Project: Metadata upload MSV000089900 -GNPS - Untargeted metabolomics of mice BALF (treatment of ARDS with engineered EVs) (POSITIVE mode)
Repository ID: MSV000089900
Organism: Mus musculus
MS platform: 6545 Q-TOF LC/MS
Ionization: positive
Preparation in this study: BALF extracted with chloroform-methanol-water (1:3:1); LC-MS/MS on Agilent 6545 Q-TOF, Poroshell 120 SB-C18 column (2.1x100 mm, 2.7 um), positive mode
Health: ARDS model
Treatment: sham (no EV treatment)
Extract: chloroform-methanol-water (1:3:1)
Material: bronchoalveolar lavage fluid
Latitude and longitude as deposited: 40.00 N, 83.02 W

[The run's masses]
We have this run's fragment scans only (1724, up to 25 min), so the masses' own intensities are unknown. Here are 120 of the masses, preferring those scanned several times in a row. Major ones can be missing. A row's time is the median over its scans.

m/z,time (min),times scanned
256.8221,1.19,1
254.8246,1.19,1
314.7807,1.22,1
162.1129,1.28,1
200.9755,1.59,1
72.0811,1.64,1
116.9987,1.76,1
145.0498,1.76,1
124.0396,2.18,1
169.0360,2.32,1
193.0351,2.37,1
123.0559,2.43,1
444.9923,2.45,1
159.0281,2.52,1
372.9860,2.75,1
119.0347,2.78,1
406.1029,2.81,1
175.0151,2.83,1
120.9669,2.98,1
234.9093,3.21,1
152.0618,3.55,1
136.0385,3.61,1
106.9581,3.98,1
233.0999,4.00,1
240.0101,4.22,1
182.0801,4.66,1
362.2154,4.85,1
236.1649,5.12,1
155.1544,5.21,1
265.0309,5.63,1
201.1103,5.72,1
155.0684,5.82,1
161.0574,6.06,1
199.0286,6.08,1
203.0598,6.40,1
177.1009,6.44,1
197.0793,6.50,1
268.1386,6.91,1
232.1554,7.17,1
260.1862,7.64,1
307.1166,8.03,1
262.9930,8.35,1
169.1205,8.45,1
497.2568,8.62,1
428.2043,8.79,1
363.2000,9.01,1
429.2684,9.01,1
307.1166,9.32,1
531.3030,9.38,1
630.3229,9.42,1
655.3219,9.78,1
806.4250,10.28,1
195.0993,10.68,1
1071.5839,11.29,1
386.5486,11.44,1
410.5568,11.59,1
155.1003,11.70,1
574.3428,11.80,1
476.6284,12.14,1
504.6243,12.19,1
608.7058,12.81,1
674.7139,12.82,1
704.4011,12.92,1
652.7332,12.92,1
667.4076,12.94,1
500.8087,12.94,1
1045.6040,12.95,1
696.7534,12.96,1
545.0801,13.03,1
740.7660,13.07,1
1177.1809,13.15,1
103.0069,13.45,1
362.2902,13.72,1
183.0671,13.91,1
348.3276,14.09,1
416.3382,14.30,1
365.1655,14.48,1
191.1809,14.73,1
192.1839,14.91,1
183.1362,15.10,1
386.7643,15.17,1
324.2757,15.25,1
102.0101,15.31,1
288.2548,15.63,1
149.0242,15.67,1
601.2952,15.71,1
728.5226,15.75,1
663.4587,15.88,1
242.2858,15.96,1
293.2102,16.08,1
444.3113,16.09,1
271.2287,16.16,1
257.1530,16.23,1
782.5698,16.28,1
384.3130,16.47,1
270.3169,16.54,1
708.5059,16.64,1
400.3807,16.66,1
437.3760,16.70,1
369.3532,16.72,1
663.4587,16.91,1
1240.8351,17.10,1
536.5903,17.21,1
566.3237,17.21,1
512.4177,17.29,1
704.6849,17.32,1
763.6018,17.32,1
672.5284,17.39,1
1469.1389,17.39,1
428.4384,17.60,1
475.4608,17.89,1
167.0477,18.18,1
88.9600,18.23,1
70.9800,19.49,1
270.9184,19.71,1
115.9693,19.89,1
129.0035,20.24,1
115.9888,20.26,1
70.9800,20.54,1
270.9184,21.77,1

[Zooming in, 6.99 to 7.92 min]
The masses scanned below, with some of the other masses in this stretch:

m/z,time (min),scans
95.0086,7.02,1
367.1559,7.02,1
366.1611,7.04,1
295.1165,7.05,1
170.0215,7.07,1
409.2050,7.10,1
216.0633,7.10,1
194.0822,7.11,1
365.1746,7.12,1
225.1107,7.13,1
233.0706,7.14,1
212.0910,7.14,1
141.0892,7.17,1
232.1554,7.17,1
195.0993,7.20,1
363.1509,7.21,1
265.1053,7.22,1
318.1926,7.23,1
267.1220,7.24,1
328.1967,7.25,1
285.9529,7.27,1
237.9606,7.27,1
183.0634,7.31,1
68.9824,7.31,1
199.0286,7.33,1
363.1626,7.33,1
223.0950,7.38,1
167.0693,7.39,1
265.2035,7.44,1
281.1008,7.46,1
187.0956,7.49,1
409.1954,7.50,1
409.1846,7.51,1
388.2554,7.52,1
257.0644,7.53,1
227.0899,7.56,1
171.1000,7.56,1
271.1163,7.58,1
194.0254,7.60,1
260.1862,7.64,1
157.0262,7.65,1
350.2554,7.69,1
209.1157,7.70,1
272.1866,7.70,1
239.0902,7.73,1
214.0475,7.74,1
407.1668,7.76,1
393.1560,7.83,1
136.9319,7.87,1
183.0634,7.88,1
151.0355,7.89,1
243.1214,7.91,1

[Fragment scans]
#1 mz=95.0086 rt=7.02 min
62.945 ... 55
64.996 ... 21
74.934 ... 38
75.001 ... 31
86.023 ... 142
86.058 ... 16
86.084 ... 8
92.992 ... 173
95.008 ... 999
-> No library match. Formula: undetermined. Neutral losses: HF to 75.001.

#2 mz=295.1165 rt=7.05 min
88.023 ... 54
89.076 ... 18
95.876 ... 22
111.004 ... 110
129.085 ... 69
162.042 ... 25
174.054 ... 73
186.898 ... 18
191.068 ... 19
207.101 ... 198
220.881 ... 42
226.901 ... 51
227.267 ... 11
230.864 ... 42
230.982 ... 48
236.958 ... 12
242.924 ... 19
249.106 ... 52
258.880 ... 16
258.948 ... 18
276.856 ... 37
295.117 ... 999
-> Tentative composition C13H20NaO6+. The call may need more than this one scan.

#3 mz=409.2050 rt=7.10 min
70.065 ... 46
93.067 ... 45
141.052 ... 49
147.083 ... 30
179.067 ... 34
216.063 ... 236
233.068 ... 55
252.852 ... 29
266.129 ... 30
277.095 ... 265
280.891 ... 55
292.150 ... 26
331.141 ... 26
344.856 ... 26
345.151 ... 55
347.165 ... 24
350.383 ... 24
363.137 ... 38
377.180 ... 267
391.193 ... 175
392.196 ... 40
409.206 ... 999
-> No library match. Formula: undetermined. Neutral losses: H2O to 391.193.

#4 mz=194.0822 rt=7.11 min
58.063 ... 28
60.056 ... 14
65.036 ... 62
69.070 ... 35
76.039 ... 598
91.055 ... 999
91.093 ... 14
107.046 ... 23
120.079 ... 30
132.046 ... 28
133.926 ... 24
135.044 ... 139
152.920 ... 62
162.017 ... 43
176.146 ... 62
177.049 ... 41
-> C10H11NO3, seen as [M+H]+; assigned to Phenylacetylglycine, O=C(O)CNC(=O)Cc1ccccc1.
Ranked candidates for C10H11NO3 [M+H]+: Phenylacetylglycine, O=C(O)CNC(=O)Cc1ccccc1 0.91; other 0.09
Annotated peaks: 135.044 C8H7O2+ loss of C2H5NO; 91.055 C7H7+ benzyl/tropylium; 76.039 C2H6NO2+ loss of C8H6O

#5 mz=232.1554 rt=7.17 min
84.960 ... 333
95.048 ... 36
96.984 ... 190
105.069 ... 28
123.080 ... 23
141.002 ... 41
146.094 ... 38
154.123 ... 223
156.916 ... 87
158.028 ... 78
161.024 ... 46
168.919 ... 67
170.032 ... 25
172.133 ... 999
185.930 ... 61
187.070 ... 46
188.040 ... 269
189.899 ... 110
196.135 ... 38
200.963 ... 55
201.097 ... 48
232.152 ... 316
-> The ion is C11H22NO4+.
Annotated peaks: 172.133 C9H18NO2+ loss of C2H4O2; 154.123 C9H16NO+ loss of C2H6O3

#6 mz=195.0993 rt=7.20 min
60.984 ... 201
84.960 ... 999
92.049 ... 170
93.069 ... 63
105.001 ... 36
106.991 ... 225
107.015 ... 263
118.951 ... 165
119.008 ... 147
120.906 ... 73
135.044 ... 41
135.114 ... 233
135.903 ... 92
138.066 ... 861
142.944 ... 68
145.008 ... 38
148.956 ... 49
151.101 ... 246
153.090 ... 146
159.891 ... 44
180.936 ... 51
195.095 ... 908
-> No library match. Formula: undetermined.

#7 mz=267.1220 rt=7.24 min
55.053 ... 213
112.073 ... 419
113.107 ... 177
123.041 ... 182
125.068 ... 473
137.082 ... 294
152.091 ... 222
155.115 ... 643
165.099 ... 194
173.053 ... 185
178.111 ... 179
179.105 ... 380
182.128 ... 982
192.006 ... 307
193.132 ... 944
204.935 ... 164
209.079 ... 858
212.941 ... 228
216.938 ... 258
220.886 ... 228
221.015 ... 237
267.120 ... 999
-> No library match. Formula: undetermined.

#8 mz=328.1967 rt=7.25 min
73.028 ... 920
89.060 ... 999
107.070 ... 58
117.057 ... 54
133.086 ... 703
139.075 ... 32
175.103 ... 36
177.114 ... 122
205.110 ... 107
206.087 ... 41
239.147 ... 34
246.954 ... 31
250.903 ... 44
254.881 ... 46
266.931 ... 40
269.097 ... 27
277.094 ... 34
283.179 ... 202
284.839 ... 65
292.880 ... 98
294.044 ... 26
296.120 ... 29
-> [M+NH4]+ of C13H26O8, probably O=COCCOCCOCCOCCOCCOCCO.
Ranked candidates for C13H26O8 [M+NH4]+: O=COCCOCCOCCOCCOCCOCCO 0.73; other 0.27
Annotated peaks: 177.114 C11H15NO+•; 133.086 C6H13O3+ from *CCOCCOCCO; 107.070 C4H11O3+; 89.060 C4H9O2+ from *CCOCCO; 73.028 C3H5O2+

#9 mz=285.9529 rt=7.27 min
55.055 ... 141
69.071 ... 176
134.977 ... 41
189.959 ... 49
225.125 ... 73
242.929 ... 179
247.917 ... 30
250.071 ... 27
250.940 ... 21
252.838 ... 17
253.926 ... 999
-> Likely inorganic or metal-containing ion.

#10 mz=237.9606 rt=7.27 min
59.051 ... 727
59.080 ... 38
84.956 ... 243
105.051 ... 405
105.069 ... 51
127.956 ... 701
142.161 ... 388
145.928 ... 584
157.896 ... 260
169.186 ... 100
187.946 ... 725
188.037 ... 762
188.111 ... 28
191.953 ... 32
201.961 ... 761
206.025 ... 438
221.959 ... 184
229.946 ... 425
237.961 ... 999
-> Tentative composition C7H5NNaO3S2+. Another ion of the same compound would help confirm this. Much of the strong signal is not assigned to this ion.

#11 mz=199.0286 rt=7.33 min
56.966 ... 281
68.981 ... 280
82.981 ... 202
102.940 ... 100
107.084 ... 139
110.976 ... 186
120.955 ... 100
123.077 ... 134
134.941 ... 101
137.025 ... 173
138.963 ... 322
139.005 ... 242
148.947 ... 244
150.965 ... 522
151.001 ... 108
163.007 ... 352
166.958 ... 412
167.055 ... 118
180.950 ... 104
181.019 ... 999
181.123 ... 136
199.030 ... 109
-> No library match. Formula: undetermined. Neutral losses: H2O to 181.019, 2 H2O to 163.007.

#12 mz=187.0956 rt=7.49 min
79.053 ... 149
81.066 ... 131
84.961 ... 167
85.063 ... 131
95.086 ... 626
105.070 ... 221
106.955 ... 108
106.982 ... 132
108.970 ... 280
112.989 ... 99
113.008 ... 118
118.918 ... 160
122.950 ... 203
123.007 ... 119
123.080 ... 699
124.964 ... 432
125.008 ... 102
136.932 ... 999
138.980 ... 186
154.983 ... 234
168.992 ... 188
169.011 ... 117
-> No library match. Formula: undetermined. Neutral losses: CH2O2 + H2O to 123.080.

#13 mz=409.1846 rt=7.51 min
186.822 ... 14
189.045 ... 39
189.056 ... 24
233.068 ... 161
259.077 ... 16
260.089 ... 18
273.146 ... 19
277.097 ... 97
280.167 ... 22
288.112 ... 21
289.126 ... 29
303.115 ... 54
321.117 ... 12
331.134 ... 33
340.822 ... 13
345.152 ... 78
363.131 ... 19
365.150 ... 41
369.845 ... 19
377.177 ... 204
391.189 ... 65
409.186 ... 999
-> The ion is C16H34KO9+. Another ion of the same compound would help confirm this.

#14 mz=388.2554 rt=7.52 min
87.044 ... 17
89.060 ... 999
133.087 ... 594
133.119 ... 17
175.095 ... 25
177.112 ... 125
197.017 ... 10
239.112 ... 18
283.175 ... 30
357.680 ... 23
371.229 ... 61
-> [M+NH4]+ of C16H34O9, probably Octaethylene glycol, OCCOCCOCCOCCOCCOCCOCCOCCO.
Ranked candidates for C16H34O9 [M+NH4]+: Octaethylene glycol, OCCOCCOCCOCCOCCOCCOCCOCCO 0.89; other 0.11
Annotated peaks: 371.229 C16H35O9+ loss of NH3; 177.112 C8H17O4+ from *CCOCCOCCOCCO; 133.087 C6H13O3+ from *CCOCCOCCO; 89.060 C4H9O2+ from *CCOCCO

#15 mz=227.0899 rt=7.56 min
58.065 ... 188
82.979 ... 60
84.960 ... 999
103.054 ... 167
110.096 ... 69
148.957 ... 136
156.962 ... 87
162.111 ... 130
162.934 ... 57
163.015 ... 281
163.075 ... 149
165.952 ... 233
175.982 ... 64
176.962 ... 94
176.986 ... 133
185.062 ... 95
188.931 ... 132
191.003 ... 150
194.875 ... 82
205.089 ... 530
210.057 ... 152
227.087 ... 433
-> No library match. Formula: undetermined.

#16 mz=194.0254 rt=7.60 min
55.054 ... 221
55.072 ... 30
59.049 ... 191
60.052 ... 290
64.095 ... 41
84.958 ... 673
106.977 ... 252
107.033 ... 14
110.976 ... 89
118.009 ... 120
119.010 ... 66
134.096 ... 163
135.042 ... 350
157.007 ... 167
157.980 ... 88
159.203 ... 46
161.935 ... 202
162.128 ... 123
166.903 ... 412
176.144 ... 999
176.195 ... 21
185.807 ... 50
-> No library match. Formula: undetermined.

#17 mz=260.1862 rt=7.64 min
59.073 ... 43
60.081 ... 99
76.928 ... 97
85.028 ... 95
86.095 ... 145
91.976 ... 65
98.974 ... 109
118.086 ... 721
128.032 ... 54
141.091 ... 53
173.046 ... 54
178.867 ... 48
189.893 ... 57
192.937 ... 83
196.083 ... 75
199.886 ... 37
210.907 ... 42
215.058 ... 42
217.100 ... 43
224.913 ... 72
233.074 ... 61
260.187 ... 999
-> Tentative composition C13H26NO4+.
Annotated peaks: 260.187 C13H26NO4+ precursor; 141.091 C8H13O2+ loss of C5H13NO2; 118.086 C5H12NO2+ loss of C8H14O2; 85.028 C4H5O2+ loss of C9H21NO2; 60.081 C3H10N+

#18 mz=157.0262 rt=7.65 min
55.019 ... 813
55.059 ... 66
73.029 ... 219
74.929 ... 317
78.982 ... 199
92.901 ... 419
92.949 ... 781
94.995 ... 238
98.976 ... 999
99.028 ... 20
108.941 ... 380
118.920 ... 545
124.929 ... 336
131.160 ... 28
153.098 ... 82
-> Likely inorganic or metal-containing ion.

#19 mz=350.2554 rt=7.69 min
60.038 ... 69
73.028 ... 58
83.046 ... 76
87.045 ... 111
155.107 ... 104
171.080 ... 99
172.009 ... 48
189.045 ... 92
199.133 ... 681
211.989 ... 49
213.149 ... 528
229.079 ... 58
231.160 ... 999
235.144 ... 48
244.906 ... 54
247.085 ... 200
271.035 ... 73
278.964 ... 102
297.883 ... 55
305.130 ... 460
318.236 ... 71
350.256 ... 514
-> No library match. Ranked ion formulas (unconfirmed): C17H36NO6+, score 0.14.

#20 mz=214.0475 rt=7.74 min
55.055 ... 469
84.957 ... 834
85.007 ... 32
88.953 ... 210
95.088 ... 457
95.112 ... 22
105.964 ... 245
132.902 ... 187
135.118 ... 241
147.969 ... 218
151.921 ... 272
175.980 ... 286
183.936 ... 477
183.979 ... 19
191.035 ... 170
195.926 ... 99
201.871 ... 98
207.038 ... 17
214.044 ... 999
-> Likely inorganic or metal-containing ion.

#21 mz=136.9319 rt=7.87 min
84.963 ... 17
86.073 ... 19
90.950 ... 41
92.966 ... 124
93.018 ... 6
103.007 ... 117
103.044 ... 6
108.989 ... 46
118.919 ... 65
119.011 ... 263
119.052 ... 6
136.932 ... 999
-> Likely inorganic or metal-containing ion.

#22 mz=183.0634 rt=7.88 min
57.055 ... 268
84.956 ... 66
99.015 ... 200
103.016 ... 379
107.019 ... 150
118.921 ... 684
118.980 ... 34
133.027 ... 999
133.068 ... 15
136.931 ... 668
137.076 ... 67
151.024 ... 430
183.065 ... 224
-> Tentative composition C7H12NaO4+. Much of the strong signal is not assigned to this ion.

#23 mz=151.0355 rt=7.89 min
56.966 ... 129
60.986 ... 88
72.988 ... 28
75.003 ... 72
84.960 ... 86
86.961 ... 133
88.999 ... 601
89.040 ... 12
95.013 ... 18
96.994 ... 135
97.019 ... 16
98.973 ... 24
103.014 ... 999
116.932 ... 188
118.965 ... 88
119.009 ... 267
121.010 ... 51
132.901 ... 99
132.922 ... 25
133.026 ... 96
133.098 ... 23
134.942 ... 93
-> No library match. Ranked ion formulas (unconfirmed): C3H7N2O5+, score 0.69. Top candidate: [M+H]+ of C3H6N2O5. If C3H7N2O5+: fragments: 119.009 C2H3N2O4+, 103.014 C2H3N2O3+. Neutral losses: CH4O to 119.009.

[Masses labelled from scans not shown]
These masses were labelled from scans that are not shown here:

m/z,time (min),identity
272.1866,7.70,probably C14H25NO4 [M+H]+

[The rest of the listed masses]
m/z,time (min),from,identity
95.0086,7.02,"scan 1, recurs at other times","unknown (perhaps background, or a peak's tail)"
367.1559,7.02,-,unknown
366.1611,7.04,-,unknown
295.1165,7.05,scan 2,tentatively C13H20NaO6+
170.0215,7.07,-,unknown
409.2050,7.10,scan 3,unknown
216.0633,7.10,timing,probably [M+Na]+ of the molecule that gives 194.0822 (Phenylacetylglycine)
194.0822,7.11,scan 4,"Phenylacetylglycine, C10H11NO3 [M+H]+"
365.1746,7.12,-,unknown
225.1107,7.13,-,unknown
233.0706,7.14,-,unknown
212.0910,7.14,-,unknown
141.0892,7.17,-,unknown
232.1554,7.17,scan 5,C11H22NO4+
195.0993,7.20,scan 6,unknown
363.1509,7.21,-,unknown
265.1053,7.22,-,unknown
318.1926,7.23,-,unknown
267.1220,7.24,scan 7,unknown
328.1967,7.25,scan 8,"likely O=COCCOCCOCCOCCOCCOCCO, C13H26O8 [M+NH4]+, usually a lab contaminant"
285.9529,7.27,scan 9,probably an inorganic or metal-containing ion
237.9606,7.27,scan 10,tentatively C7H5NNaO3S2+ (the spectrum may be mixed)
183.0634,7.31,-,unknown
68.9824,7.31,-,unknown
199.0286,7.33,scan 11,unknown
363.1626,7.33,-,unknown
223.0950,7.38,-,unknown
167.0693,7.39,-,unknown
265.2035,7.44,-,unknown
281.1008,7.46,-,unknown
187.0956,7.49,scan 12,unknown
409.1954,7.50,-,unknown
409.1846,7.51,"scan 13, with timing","probably [M+K]+ of the molecule that gives 388.2554 (likely Octaethylene glycol), usually a lab contaminant"
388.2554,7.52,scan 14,"likely Octaethylene glycol, C16H34O9 [M+NH4]+, usually a lab contaminant"
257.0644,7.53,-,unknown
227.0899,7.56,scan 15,unknown
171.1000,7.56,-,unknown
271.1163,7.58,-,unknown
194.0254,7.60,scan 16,unknown
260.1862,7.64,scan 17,tentatively C13H26NO4+
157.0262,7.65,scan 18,probably an inorganic or metal-containing ion
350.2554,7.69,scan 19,unknown
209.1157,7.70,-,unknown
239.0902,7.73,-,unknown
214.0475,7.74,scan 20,probably an inorganic or metal-containing ion
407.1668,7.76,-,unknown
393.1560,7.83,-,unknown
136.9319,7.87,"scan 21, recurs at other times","probably an inorganic or metal-containing ion (perhaps background, or a peak's tail)"
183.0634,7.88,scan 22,tentatively C7H12NaO4+ (the spectrum may be mixed)
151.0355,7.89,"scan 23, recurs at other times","unknown (perhaps background, or a peak's tail)"
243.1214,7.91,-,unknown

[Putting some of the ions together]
- At 7.11 min, 2 masses probably come from one molecule, Phenylacetylglycine (C10H11NO3): 194.0822 [M+H]+ and 216.0633 [M+Na]+.
- At 7.52 min, 2 masses probably come from one molecule, likely Octaethylene glycol (C16H34O9), usually a lab contaminant: 388.2554 [M+NH4]+ and 409.1846 [M+K]+.